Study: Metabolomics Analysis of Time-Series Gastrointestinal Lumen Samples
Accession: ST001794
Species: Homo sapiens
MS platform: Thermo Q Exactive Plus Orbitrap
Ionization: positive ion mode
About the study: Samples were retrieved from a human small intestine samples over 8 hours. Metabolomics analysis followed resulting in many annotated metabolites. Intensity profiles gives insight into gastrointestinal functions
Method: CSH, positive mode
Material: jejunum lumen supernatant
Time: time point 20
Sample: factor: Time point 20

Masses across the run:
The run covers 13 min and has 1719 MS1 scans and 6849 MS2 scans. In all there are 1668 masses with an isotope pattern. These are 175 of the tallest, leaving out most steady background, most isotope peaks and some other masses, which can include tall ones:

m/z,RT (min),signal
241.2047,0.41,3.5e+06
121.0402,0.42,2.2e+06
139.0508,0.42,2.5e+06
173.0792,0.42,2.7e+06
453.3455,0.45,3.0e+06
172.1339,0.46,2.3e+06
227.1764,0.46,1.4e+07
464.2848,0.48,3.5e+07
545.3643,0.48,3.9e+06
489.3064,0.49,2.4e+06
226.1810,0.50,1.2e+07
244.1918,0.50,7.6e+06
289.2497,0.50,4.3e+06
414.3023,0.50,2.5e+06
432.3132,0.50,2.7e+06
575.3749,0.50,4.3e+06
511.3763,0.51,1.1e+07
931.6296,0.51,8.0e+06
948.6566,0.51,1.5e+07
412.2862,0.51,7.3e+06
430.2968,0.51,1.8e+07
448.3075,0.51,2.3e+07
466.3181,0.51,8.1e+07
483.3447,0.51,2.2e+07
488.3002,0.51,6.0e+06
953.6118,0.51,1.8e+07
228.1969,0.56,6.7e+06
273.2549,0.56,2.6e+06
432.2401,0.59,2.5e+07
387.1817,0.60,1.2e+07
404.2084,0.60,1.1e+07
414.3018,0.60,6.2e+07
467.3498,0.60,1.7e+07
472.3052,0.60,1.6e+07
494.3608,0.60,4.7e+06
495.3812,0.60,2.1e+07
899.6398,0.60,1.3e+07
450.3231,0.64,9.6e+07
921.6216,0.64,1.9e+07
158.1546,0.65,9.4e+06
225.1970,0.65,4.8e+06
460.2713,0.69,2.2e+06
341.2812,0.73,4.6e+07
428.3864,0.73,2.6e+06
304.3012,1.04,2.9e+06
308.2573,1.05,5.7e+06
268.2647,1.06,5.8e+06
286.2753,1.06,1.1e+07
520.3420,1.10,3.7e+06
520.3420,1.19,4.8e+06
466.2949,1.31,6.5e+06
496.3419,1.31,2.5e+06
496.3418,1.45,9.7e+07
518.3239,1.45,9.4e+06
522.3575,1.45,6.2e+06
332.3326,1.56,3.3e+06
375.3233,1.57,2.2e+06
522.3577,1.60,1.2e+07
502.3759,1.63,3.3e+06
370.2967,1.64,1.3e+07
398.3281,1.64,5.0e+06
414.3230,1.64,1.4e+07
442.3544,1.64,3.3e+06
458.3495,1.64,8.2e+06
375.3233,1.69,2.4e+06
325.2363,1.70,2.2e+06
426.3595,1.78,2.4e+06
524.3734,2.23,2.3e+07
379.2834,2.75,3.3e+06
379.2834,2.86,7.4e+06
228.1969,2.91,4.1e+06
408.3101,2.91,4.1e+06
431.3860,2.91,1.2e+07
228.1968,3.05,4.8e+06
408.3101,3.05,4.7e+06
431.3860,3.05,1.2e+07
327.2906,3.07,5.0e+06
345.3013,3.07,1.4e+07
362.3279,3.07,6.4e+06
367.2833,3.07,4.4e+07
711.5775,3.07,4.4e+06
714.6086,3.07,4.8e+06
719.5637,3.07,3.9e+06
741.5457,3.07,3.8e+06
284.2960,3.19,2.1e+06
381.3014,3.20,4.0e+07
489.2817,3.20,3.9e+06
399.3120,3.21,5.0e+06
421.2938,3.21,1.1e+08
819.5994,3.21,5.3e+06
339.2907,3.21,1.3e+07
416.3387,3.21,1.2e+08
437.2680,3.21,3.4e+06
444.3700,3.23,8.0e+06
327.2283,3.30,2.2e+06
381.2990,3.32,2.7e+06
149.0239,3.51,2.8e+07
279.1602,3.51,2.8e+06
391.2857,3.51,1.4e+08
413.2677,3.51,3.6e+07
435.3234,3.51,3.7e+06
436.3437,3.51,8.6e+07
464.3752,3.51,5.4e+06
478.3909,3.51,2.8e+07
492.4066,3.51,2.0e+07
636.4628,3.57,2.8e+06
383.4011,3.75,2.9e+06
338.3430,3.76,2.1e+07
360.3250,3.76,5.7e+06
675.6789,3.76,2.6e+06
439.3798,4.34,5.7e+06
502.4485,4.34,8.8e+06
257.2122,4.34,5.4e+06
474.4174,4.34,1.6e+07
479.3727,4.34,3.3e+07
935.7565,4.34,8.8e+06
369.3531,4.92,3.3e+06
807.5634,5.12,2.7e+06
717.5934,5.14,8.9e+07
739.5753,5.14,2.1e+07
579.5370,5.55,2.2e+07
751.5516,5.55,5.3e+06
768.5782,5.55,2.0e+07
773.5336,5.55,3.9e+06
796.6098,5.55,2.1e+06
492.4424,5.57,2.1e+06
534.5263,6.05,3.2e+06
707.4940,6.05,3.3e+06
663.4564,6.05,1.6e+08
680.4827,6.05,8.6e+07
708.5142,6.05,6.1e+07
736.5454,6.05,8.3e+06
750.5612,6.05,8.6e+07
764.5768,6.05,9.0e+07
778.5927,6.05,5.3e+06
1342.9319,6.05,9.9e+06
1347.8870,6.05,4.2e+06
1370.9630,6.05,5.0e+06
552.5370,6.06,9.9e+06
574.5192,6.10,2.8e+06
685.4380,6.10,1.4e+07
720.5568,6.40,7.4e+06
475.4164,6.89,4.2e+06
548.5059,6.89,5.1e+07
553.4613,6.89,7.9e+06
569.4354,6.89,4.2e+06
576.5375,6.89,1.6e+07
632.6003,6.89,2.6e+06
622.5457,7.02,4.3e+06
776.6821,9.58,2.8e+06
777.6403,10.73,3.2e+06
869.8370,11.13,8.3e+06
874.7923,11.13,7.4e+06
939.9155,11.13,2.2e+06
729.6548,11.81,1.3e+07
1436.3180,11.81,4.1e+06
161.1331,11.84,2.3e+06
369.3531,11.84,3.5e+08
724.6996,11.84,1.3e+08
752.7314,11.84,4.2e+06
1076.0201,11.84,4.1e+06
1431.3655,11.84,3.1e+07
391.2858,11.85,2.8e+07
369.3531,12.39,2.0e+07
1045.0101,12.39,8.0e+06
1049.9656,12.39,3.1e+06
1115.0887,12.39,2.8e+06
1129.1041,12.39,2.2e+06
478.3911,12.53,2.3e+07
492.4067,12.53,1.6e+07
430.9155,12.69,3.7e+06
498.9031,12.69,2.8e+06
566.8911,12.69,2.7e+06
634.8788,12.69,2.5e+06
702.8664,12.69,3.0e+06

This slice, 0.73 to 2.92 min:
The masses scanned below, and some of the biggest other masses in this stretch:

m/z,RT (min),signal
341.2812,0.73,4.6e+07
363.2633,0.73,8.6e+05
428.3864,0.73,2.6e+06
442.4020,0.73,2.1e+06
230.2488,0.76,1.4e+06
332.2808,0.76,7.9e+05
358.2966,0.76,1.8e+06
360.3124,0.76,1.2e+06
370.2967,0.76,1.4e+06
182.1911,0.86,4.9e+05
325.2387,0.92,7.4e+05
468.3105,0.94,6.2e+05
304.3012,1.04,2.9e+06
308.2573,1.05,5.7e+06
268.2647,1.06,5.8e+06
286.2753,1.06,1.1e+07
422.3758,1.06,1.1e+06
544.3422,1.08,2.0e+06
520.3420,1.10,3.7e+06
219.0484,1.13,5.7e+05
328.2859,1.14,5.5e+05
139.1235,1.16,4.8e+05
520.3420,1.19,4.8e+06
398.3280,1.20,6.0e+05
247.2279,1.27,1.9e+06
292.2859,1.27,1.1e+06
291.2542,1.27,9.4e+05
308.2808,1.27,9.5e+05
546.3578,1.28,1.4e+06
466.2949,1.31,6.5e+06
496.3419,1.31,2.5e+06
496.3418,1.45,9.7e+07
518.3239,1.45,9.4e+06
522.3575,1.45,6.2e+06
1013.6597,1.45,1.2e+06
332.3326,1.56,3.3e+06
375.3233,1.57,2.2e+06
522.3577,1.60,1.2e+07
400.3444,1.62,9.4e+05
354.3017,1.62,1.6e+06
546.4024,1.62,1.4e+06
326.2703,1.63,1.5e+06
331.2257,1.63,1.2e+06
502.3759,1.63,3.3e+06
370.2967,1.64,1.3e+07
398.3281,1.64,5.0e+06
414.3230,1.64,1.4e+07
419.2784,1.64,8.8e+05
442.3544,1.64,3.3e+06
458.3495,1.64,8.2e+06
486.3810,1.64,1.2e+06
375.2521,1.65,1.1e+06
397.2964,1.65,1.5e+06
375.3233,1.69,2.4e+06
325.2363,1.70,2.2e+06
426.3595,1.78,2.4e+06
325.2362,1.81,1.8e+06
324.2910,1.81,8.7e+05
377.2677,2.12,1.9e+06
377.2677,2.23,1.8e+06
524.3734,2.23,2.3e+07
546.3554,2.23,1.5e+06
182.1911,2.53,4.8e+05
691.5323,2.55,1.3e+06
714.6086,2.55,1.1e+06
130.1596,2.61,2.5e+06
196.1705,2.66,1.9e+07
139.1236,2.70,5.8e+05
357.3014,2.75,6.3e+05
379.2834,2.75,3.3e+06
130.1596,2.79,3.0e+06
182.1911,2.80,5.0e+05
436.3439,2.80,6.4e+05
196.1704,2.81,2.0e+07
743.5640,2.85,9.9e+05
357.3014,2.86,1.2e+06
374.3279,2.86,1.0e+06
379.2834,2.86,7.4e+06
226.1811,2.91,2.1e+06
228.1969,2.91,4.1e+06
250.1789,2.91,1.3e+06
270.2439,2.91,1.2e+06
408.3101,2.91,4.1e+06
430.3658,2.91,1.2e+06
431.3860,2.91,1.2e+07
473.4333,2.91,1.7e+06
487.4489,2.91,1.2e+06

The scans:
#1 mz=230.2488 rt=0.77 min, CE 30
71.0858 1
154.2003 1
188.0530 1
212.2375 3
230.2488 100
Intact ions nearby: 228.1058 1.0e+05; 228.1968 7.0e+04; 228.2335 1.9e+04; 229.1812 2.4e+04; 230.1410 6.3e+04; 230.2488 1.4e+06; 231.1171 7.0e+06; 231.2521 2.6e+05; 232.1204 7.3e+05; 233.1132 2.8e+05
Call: Ion formula C14H32NO+; adduct and structure open.
Annotated peaks:
  71.0858 C5H11+ (C9H21NO lost)
  212.2375 C14H30N+ (H2O lost)
  230.2488 C14H32NO+ precursor
Candidates for C14H31NO [M+H]+, with the chance of each:
  12-(dimethylamino)dodecan-6-ol, CCCCCC(O)CCCCCCN(C)C: 8%
  6-(octylamino)hexan-2-ol, CCCCCCCCNCCCCC(C)O: 6%
  other: 86%

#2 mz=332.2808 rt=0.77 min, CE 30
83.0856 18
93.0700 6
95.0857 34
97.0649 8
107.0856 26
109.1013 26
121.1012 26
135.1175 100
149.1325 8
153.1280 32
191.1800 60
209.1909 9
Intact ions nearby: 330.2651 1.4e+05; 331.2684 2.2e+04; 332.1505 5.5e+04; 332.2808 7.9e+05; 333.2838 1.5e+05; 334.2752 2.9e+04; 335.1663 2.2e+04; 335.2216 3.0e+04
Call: Ion formula C18H38NO4+; adduct and structure open.
Annotated peaks:
  83.0856 C6H11+
  93.0700 C7H9+
  95.0857 C7H11+
  97.0649 C6H9O+
  107.0856 C8H11+
  109.1013 C8H13+
  121.1012 C9H13+
  135.1175 C10H15+
  149.1325 C11H17+
  153.1280 C10H17O+

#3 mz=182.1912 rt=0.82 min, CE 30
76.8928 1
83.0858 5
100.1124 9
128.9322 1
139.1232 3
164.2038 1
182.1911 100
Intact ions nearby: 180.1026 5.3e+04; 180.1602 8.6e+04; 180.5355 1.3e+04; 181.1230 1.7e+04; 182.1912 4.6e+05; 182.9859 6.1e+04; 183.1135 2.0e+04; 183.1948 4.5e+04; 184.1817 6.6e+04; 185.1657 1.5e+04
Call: Ion formula C12H24N+; adduct and structure open.
Annotated peaks:
  83.0858 C6H11+ (C6H13N lost)
  100.1124 C6H14N+ (C6H10 lost)
  182.1911 C12H24N+ precursor

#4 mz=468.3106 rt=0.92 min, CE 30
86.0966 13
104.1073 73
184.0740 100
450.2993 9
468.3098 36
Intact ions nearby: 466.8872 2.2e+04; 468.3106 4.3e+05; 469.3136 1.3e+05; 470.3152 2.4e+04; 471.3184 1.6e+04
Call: Lipid: LPC 14:0 (C22H46NO7P, [M+H]+).
Annotated peaks:
  86.0966 C5H12N+
  104.1073 C5H14NO+
  184.0740 C5H15NO4P+
  450.2993 C22H45NO6P+ (H2O lost)
  468.3098 C22H47NO7P+ precursor

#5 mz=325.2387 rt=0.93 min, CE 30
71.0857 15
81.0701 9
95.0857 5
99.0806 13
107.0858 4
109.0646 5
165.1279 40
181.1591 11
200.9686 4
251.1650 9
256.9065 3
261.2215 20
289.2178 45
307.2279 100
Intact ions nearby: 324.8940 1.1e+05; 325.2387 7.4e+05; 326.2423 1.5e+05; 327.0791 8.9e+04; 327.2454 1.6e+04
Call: C19H33O4+; most likely C19H32O4 as [M+H]+. No structure assigned.
Annotated peaks:
  71.0857 C5H11+
  81.0701 C6H9+
  95.0857 C7H11+
  99.0806 C6H11O+
  109.0646 C7H9O+
  165.1279 C11H17O+ (C8H16O3 lost)
  181.1591 C12H21O+ (C7H12O3 lost)
  251.1650 C15H23O3+ (C4H10O lost)
  261.2215 C18H29O+ (CH2O2 + H2O lost)
  289.2178 C19H29O2+ (2 H2O lost)
  307.2279 C19H31O3+ (H2O lost)

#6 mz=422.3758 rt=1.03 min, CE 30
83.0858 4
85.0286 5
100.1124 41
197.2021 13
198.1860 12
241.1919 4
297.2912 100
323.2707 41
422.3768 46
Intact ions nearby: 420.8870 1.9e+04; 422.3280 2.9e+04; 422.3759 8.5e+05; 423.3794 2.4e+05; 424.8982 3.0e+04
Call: C25H48N3O2+; most likely C25H47N3O2 as [M+H]+. No structure assigned.
Annotated peaks:
  83.0858 C6H11+
  85.0286 C4H5O2+
  100.1124 C6H14N+
  197.2021 C12H25N2+
  198.1860 C12H24NO+
  297.2912 C18H37N2O+ (C7H11NO lost)
  323.2707 C19H35N2O2+ (C6H13N lost)
  422.3768 C25H48N3O2+ precursor
Candidates for C25H47N3O2 [M+H]+, with the chance of each:
  O=C(CCCCCCCCCCCNC(=O)NC1CCCCC1)NC1CCCCC1 (in silico): 23%
  other: 77%

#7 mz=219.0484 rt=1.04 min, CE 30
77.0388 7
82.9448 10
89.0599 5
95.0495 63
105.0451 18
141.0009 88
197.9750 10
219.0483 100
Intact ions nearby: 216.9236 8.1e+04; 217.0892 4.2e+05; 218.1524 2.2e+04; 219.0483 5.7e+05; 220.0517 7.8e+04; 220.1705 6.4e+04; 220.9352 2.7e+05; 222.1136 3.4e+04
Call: Ion formula C12H11O2S+; adduct and structure open. Class: Benzene and substituted derivatives.
Annotated peaks:
  77.0388 C6H5+ (C6H6O2S lost)
  95.0495 C6H7O+ (C6H4OS lost)
  141.0009 C6H5O2S+ (C6H6 lost)
  219.0483 C12H11O2S+ precursor

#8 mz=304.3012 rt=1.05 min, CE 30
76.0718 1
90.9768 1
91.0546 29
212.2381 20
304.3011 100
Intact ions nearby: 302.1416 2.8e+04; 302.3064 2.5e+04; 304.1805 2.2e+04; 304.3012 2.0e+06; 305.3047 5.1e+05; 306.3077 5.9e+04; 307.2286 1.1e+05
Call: [M]+ of C21H38N: Benzododecinium, CCCCCCCCCCCC[N+](C)(C)Cc1ccccc1, or an isomer much like it. Class: Benzene and substituted derivatives.
Annotated peaks:
  91.0546 C7H7+
  212.2381 C14H30N+ (C7H8 lost)
  304.3011 C21H38N+ precursor

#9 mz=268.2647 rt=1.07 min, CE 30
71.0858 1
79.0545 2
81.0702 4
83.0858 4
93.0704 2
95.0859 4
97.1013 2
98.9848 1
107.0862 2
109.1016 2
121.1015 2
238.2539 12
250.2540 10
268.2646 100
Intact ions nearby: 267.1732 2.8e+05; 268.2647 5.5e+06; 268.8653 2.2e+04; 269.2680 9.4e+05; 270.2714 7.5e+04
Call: Ion formula C17H34NO+; adduct and structure open.
Annotated peaks:
  71.0858 C5H11+ (C12H23NO lost)
  79.0545 C6H7+
  81.0702 C6H9+ (C11H25NO lost)
  83.0858 C6H11+ (C11H23NO lost)
  93.0704 C7H9+
  95.0859 C7H11+ (C10H23NO lost)
  97.1013 C7H13+ (C10H21NO lost)
  107.0862 C8H11+
  109.1016 C8H13+ (C9H21NO lost)
  121.1015 C9H13+
  238.2539 C16H32N+ (CH2O lost)
  250.2540 C17H32N+ (H2O lost)
  268.2646 C17H34NO+ precursor

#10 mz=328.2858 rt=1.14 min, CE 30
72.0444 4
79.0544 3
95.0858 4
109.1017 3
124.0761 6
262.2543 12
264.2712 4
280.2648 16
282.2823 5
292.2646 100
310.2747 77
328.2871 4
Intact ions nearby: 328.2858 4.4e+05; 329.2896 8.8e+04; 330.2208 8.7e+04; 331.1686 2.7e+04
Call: C19H38NO3+; most likely C19H37NO3 as [M+H]+. No structure assigned.
Annotated peaks:
  95.0858 C7H11+
  124.0761 C7H10NO+
  262.2543 C18H32N+
  280.2648 C18H34NO+ (CH4O2 lost)
  292.2646 C19H34NO+ (2 H2O lost)
  310.2747 C19H36NO2+ (H2O lost)
  328.2871 C19H38NO3+ precursor

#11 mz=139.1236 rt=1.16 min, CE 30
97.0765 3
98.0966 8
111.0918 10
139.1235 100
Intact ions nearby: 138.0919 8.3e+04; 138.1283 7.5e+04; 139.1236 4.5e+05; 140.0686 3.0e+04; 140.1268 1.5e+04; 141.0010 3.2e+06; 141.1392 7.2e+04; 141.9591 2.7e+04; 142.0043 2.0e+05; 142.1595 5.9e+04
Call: Ion formula C8H15N2+; adduct and structure open.
Annotated peaks:
  97.0765 C5H9N2+ (C3H6 lost)
  98.0966 C6H12N+ (C2H3N lost)
  111.0918 C6H11N2+ (C2H4 lost)
  139.1235 C8H15N2+ precursor

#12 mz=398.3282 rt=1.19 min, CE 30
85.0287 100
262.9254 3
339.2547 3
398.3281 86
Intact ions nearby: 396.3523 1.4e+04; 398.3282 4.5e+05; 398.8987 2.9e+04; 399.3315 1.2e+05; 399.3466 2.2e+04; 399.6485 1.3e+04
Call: [M+H]+ of CAR 16:1, C23H43NO4 (rule-based lipid annotation).
Annotated peaks:
  85.0287 C4H5O2+
  398.3281 C23H44NO4+ precursor

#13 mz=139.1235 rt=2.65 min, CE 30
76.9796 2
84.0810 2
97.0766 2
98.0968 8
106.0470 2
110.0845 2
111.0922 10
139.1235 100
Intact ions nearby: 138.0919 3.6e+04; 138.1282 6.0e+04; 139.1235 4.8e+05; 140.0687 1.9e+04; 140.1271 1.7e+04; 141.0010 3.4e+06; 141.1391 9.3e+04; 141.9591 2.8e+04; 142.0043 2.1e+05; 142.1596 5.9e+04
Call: Ion formula C8H15N2+; adduct and structure open.
Annotated peaks:
  84.0810 C5H10N+ (C3H5N lost)
  97.0766 C5H9N2+ (C3H6 lost)
  98.0968 C6H12N+ (C2H3N lost)
  111.0922 C6H11N2+ (C2H4 lost)
  139.1235 C8H15N2+ precursor

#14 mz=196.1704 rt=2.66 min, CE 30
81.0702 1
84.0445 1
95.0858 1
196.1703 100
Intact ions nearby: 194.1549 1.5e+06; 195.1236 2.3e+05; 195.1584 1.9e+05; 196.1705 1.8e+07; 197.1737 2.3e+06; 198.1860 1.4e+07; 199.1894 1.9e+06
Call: Ion formula C12H22NO+; adduct and structure open.
Annotated peaks:
  81.0702 C6H9+ (C6H13NO lost)
  84.0445 C4H6NO+ (C8H16 lost)
  95.0858 C7H11+ (C5H11NO lost)
  196.1703 C12H22NO+ precursor

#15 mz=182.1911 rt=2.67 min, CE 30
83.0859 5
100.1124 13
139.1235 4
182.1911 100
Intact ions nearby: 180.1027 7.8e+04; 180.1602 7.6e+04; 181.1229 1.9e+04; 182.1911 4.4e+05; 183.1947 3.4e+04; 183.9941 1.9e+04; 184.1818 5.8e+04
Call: Ion formula C12H24N+; adduct and structure open.
Annotated peaks:
  83.0859 C6H11+ (C6H13N lost)
  100.1124 C6H14N+ (C6H10 lost)
  182.1911 C12H24N+ precursor

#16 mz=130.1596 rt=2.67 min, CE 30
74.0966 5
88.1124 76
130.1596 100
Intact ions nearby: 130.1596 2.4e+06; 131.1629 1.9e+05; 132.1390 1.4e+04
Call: Ion formula C8H20N+; adduct and structure open. Class: Organonitrogen compounds.
Annotated peaks:
  74.0966 C4H12N+ (C4H8 lost)
  88.1124 C5H14N+ (C3H6 lost)
  130.1596 C8H20N+ precursor

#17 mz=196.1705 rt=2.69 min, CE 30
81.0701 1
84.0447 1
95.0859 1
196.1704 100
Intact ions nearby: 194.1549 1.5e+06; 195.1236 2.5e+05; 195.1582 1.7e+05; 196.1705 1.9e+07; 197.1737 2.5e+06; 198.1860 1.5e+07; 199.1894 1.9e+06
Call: Ion formula C12H22NO+; adduct and structure open.
Annotated peaks:
  81.0701 C6H9+ (C6H13NO lost)
  84.0447 C4H6NO+ (C8H16 lost)
  95.0859 C7H11+ (C5H11NO lost)
  196.1704 C12H22NO+ precursor

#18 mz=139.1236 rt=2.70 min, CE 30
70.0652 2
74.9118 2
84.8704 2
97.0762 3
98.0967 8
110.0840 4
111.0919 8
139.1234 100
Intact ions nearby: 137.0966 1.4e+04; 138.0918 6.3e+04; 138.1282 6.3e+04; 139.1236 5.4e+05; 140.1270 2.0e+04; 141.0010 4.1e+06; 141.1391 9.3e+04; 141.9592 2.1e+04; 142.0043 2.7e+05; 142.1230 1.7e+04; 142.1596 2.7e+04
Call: Ion formula C8H15N2+; adduct and structure open.
Annotated peaks:
  70.0652 C4H8N+ (C4H7N lost)
  97.0762 C5H9N2+ (C3H6 lost)
  98.0967 C6H12N+ (C2H3N lost)
  111.0919 C6H11N2+ (C2H4 lost)
  139.1234 C8H15N2+ precursor

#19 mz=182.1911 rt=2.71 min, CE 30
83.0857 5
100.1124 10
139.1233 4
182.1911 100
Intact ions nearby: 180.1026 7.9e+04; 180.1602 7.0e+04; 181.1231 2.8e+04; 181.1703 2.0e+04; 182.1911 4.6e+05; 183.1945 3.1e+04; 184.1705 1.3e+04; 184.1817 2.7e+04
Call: Ion formula C12H24N+; adduct and structure open.
Annotated peaks:
  83.0857 C6H11+ (C6H13N lost)
  100.1124 C6H14N+ (C6H10 lost)
  182.1911 C12H24N+ precursor

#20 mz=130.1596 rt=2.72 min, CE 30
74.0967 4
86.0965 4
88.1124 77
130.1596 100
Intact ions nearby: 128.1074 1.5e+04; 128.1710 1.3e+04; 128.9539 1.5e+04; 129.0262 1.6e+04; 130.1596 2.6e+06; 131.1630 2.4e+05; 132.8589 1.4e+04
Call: Ion formula C8H20N+; adduct and structure open. Class: Organonitrogen compounds.
Annotated peaks:
  74.0967 C4H12N+ (C4H8 lost)
  86.0965 C5H12N+ (C3H8 lost)
  88.1124 C5H14N+ (C3H6 lost)
  130.1596 C8H20N+ precursor

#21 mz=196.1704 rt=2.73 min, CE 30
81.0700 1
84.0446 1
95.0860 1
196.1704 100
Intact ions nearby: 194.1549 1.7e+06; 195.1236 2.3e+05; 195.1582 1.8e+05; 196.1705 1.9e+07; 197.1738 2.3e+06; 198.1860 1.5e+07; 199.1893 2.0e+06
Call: Ion formula C12H22NO+; adduct and structure open.
Annotated peaks:
  81.0700 C6H9+ (C6H13NO lost)
  84.0446 C4H6NO+ (C8H16 lost)
  95.0860 C7H11+ (C5H11NO lost)
  196.1704 C12H22NO+ precursor

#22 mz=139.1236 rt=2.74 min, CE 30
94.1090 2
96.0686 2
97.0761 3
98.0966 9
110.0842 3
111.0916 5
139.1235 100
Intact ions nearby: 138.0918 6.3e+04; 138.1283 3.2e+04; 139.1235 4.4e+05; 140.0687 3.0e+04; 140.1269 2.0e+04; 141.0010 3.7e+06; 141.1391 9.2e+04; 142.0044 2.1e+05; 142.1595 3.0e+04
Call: Ion formula C8H15N2+; adduct and structure open.
Annotated peaks:
  97.0761 C5H9N2+ (C3H6 lost)
  98.0966 C6H12N+ (C2H3N lost)
  111.0916 C6H11N2+ (C2H4 lost)
  139.1235 C8H15N2+ precursor

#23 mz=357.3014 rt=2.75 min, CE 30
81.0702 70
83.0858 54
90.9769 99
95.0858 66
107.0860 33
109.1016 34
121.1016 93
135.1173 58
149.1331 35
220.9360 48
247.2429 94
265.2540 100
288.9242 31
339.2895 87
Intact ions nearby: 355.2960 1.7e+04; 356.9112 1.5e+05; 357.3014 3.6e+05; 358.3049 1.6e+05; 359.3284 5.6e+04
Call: C21H41O4+; most likely C21H40O4 as [M+H]+. No structure assigned. Class: Glycerolipids.
Annotated peaks:
  81.0702 C6H9+
  83.0858 C6H11+
  95.0858 C7H11+
  107.0860 C8H11+
  109.1016 C8H13+
  121.1016 C9H13+
  135.1173 C10H15+
  149.1331 C11H17+
  247.2429 C18H31+
  265.2540 C18H33O+ (C3H8O3 lost)

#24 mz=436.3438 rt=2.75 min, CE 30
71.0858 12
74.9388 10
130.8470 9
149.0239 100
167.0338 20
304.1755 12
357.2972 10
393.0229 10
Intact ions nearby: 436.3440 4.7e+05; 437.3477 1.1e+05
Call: C26H46NO4+; most likely C26H42O4 as [M+NH4]+. No structure assigned. Class: Benzene and substituted derivatives.
Annotated peaks:
  71.0858 C5H11+
  149.0239 C8H5O3+
  167.0338 C8H7O4+
Candidates for C26H42O4 [M+NH4]+, with the chance of each:
  Dinonyl phthalate, CCCCCCCCCOC(=O)c1ccccc1C(=O)OCCCCCCCCC: 11%
  Octyl decyl phthalate, CCCCCCCCCCOC(=O)c1ccccc1C(=O)OCCCCCCCC: 5%
  1-O-heptyl 2-O-undecyl benzene-1,2-dicarboxylate, CCCCCCCCCCCOC(=O)c1ccccc1C(=O)OCCCCCCC: 4%
  bis(2-ethylheptyl) benzene-1,2-dicarboxylate, CCCCCC(CC)COC(=O)c1ccccc1C(=O)OCC(CC)CCCCC: 3%
  other: 77%

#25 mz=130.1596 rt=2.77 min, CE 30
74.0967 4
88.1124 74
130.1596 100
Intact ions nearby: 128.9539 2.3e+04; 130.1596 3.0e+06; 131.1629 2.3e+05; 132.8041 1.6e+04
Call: Ion formula C8H20N+; adduct and structure open. Class: Organonitrogen compounds.
Annotated peaks:
  74.0967 C4H12N+ (C4H8 lost)
  88.1124 C5H14N+ (C3H6 lost)
  130.1596 C8H20N+ precursor

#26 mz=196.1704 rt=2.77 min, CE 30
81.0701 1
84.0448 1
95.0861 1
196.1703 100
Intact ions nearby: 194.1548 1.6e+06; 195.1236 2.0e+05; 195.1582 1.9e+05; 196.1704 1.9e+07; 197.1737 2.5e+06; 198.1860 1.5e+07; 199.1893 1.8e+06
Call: Ion formula C12H22NO+; adduct and structure open.
Annotated peaks:
  81.0701 C6H9+ (C6H13NO lost)
  84.0448 C4H6NO+ (C8H16 lost)
  95.0861 C7H11+ (C5H11NO lost)
  196.1703 C12H22NO+ precursor

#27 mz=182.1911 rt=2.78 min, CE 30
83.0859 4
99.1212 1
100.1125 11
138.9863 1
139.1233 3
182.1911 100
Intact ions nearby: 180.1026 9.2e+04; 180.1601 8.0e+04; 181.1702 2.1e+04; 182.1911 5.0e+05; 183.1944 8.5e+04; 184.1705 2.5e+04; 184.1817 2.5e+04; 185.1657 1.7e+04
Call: Ion formula C12H24N+; adduct and structure open.
Annotated peaks:
  83.0859 C6H11+ (C6H13N lost)
  100.1125 C6H14N+ (C6H10 lost)
  182.1911 C12H24N+ precursor

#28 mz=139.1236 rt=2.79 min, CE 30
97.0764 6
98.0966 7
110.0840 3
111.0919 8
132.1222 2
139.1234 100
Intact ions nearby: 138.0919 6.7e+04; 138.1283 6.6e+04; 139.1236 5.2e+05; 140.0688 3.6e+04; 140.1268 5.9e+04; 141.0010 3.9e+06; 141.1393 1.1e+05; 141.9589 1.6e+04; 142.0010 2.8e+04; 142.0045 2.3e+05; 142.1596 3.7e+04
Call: Ion formula C8H15N2+; adduct and structure open.
Annotated peaks:
  97.0764 C5H9N2+ (C3H6 lost)
  98.0966 C6H12N+ (C2H3N lost)
  111.0919 C6H11N2+ (C2H4 lost)
  139.1234 C8H15N2+ precursor

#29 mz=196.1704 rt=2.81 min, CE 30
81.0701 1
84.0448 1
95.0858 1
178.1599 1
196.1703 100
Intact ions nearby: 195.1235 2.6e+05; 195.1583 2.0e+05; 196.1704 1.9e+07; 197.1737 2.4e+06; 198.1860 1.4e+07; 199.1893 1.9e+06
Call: Ion formula C12H22NO+; adduct and structure open.
Annotated peaks:
  81.0701 C6H9+ (C6H13NO lost)
  84.0448 C4H6NO+ (C8H16 lost)
  95.0858 C7H11+ (C5H11NO lost)
  178.1599 C12H20N+ (H2O lost)
  196.1703 C12H22NO+ precursor

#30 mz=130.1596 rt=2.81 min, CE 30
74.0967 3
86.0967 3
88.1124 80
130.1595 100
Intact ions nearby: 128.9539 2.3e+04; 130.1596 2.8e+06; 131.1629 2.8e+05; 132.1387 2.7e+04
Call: Ion formula C8H20N+; adduct and structure open.
Annotated peaks:
  74.0967 C4H12N+ (C4H8 lost)
  88.1124 C5H14N+ (C3H6 lost)
  130.1595 C8H20N+ precursor

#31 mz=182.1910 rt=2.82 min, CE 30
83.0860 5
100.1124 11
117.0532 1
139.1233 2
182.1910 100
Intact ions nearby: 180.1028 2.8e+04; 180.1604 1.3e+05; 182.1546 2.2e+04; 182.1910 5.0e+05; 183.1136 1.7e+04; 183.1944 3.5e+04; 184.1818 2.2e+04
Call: Ion formula C12H24N+; adduct and structure open.
Annotated peaks:
  83.0860 C6H11+ (C6H13N lost)
  100.1124 C6H14N+ (C6H10 lost)
  182.1910 C12H24N+ precursor

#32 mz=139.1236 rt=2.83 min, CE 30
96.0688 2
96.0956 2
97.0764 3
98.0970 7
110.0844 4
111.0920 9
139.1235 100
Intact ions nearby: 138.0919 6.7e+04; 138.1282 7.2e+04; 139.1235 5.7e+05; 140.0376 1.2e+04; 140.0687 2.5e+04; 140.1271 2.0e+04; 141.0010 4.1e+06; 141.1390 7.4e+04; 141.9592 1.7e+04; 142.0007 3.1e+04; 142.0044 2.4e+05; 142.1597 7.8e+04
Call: Ion formula C8H15N2+; adduct and structure open.
Annotated peaks:
  97.0764 C5H9N2+ (C3H6 lost)
  98.0970 C6H12N+ (C2H3N lost)
  111.0920 C6H11N2+ (C2H4 lost)
  139.1235 C8H15N2+ precursor

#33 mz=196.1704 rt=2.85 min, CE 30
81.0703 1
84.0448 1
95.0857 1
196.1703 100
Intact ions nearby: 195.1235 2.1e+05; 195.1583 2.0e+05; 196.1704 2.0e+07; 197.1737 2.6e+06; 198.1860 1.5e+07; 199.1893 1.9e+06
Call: Ion formula C12H22NO+; adduct and structure open.
Annotated peaks:
  81.0703 C6H9+ (C6H13NO lost)
  84.0448 C4H6NO+ (C8H16 lost)
  95.0857 C7H11+ (C5H11NO lost)
  196.1703 C12H22NO+ precursor

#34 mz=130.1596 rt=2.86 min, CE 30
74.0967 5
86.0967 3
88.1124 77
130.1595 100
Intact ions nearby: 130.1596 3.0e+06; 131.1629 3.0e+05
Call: Ion formula C8H20N+; adduct and structure open. Class: Organonitrogen compounds.
Annotated peaks:
  74.0967 C4H12N+ (C4H8 lost)
  88.1124 C5H14N+ (C3H6 lost)
  130.1595 C8H20N+ precursor

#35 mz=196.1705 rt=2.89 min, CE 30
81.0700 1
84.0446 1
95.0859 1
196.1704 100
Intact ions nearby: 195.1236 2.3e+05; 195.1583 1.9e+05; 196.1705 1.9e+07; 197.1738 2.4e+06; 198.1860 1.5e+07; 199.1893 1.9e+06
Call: Ion formula C12H22NO+; adduct and structure open.
Annotated peaks:
  81.0700 C6H9+ (C6H13NO lost)
  84.0446 C4H6NO+ (C8H16 lost)
  95.0859 C7H11+ (C5H11NO lost)
  196.1704 C12H22NO+ precursor

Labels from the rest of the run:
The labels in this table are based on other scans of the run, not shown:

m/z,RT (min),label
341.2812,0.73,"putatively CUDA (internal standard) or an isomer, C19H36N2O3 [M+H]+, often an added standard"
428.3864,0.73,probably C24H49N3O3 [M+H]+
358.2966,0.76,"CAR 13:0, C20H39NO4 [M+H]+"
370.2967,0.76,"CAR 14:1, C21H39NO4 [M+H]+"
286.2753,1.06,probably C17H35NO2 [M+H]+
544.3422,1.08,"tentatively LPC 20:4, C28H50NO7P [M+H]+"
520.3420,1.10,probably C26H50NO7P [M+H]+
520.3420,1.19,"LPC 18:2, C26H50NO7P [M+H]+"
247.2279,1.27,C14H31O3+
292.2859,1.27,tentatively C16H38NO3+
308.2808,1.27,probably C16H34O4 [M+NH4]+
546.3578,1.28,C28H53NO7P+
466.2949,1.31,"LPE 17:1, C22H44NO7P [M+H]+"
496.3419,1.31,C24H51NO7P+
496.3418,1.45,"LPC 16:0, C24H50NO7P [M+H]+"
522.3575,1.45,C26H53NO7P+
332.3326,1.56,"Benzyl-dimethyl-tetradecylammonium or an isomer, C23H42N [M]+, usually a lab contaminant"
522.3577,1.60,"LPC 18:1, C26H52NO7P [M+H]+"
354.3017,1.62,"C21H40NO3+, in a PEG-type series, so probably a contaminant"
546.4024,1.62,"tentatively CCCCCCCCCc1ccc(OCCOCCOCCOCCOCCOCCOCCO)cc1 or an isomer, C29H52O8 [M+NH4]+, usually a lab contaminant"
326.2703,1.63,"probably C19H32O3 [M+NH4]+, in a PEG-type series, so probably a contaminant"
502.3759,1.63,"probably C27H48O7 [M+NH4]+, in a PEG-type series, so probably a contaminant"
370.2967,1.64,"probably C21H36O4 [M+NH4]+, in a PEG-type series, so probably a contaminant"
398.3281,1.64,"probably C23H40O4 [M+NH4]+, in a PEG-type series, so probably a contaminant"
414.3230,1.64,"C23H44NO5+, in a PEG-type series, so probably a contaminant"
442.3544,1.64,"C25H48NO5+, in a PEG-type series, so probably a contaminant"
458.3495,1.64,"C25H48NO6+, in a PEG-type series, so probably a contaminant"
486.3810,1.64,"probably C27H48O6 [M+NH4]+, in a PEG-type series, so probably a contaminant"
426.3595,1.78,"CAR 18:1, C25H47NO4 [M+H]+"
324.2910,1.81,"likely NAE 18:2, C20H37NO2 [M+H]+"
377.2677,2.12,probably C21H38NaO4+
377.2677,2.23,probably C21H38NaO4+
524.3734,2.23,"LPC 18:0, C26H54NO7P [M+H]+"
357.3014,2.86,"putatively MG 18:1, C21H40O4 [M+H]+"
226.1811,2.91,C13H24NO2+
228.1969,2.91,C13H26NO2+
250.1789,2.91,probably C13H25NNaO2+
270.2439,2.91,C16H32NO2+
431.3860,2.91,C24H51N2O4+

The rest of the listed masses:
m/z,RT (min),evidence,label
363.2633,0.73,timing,"probably [M+Na]+ of the molecule that gives 341.2812 (putatively CUDA (internal standard) or an isomer), often an added standard"
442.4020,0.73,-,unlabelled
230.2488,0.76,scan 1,C14H32NO+
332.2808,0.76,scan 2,C18H38NO4+
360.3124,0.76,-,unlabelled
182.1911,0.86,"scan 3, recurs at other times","C12H24N+ (perhaps background, or a peak's tail)"
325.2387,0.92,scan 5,probably C19H32O4 [M+H]+
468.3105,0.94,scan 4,"LPC 14:0, C22H46NO7P [M+H]+"
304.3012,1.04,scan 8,"Benzododecinium or an isomer, C21H38N [M]+, usually a lab contaminant"
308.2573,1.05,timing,probably [M+Na]+ of the molecule that gives 286.2753 (C17H35NO2)
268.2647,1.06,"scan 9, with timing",probably [M+H-H2O]+ of the molecule that gives 286.2753 (C17H35NO2)
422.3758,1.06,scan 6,probably C25H47N3O2 [M+H]+
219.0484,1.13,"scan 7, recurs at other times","C12H11O2S+ (perhaps background, or a peak's tail)"
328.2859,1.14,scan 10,probably C19H37NO3 [M+H]+
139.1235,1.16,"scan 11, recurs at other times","C8H15N2+ (perhaps background, or a peak's tail)"
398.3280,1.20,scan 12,"CAR 16:1, C23H43NO4 [M+H]+, though it lies in a PEG-type series"
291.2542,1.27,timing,probably [M+H]+ of the molecule that gives 308.2808 (C16H34O4)
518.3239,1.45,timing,probably [M+Na]+ of the molecule that gives 496.3418 (LPC 16:0)
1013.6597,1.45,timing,probably [2M+Na]+ of the molecule that gives 496.3418 (LPC 16:0)
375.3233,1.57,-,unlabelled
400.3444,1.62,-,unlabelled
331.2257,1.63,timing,"probably [M+Na]+ of the molecule that gives 326.2703 (C19H32O3), in a PEG-type series, so probably a contaminant"
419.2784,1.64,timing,"probably [M+Na]+ of the molecule that gives 414.3230 (C23H40O5), in a PEG-type series, so probably a contaminant"
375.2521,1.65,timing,"probably [M+Na]+ of the molecule that gives 370.2967 (C21H36O4), in a PEG-type series, so probably a contaminant"
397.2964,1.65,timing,"probably [M+H]+ of the molecule that gives 414.3230 (C23H40O5), in a PEG-type series, so probably a contaminant"
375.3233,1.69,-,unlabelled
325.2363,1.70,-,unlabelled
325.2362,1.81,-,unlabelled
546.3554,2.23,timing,probably [M+Na]+ of the molecule that gives 524.3734 (LPC 18:0)
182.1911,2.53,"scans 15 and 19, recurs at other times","C12H24N+ (perhaps background, or a peak's tail)"
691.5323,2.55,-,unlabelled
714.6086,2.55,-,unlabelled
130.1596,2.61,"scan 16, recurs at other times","C8H20N+ (perhaps background, or a peak's tail)"
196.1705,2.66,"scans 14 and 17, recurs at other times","C12H22NO+ (perhaps background, or a peak's tail)"
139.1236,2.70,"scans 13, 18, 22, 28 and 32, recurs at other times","C8H15N2+ (perhaps background, or a peak's tail)"
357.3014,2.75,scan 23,probably C21H40O4 [M+H]+
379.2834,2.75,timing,probably [M+Na]+ of the molecule that gives 357.3014 (C21H40O4)
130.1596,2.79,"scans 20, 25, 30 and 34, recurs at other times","C8H20N+ (perhaps background, or a peak's tail)"
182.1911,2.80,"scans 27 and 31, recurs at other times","C12H24N+ (perhaps background, or a peak's tail)"
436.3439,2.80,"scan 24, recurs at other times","probably C26H42O4 [M+NH4]+ (perhaps background, or a peak's tail)"
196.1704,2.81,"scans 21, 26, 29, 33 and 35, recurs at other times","C12H22NO+ (perhaps background, or a peak's tail)"
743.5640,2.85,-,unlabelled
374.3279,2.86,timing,probably [M+NH4]+ of the molecule that gives 357.3014 (putatively MG 18:1)
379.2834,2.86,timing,probably [M+Na]+ of the molecule that gives 357.3014 (putatively MG 18:1)
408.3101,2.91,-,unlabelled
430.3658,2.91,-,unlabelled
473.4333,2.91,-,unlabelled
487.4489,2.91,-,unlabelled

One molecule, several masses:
- At 0.73 min, 2 masses probably come from one molecule, putatively CUDA (internal standard) or an isomer (C19H36N2O3), often an added standard: 341.2812 [M+H]+ and 363.2633 [M+Na]+.
- At 1.06 min, 3 masses probably come from one molecule, C17H35NO2: 286.2753 [M+H]+, 308.2573 [M+Na]+ and 268.2647 [M+H-H2O]+.
- At 1.27 min, 2 masses probably come from one molecule, C16H34O4: 308.2808 [M+NH4]+ and 291.2542 [M+H]+.
- At 1.45 min, 3 masses probably come from one molecule, LPC 16:0 (C24H50NO7P): 496.3418 [M+H]+, 518.3239 [M+Na]+ and 1013.6597 [2M+Na]+.
- At 1.63 min, 2 masses probably come from one molecule, C19H32O3, in a PEG-type series, so probably a contaminant: 326.2703 [M+NH4]+ and 331.2257 [M+Na]+.
- At 1.64 min, 2 masses probably come from one molecule, C21H36O4, in a PEG-type series, so probably a contaminant: 370.2967 [M+NH4]+ and 375.2521 [M+Na]+.
- At 1.64 min, 3 masses probably come from one molecule, C23H40O5, in a PEG-type series, so probably a contaminant: 414.3230 [M+NH4]+, 397.2964 [M+H]+ and 419.2784 [M+Na]+.
- At 2.23 min, 2 masses probably come from one molecule, LPC 18:0 (C26H54NO7P): 524.3734 [M+H]+ and 546.3554 [M+Na]+.
- At 2.75 min, 2 masses probably come from one molecule, C21H40O4: 357.3014 [M+H]+ and 379.2834 [M+Na]+.
- At 2.86 min, 3 masses probably come from one molecule, putatively MG 18:1 (C21H40O4): 357.3014 [M+H]+, 379.2834 [M+Na]+ and 374.3279 [M+NH4]+.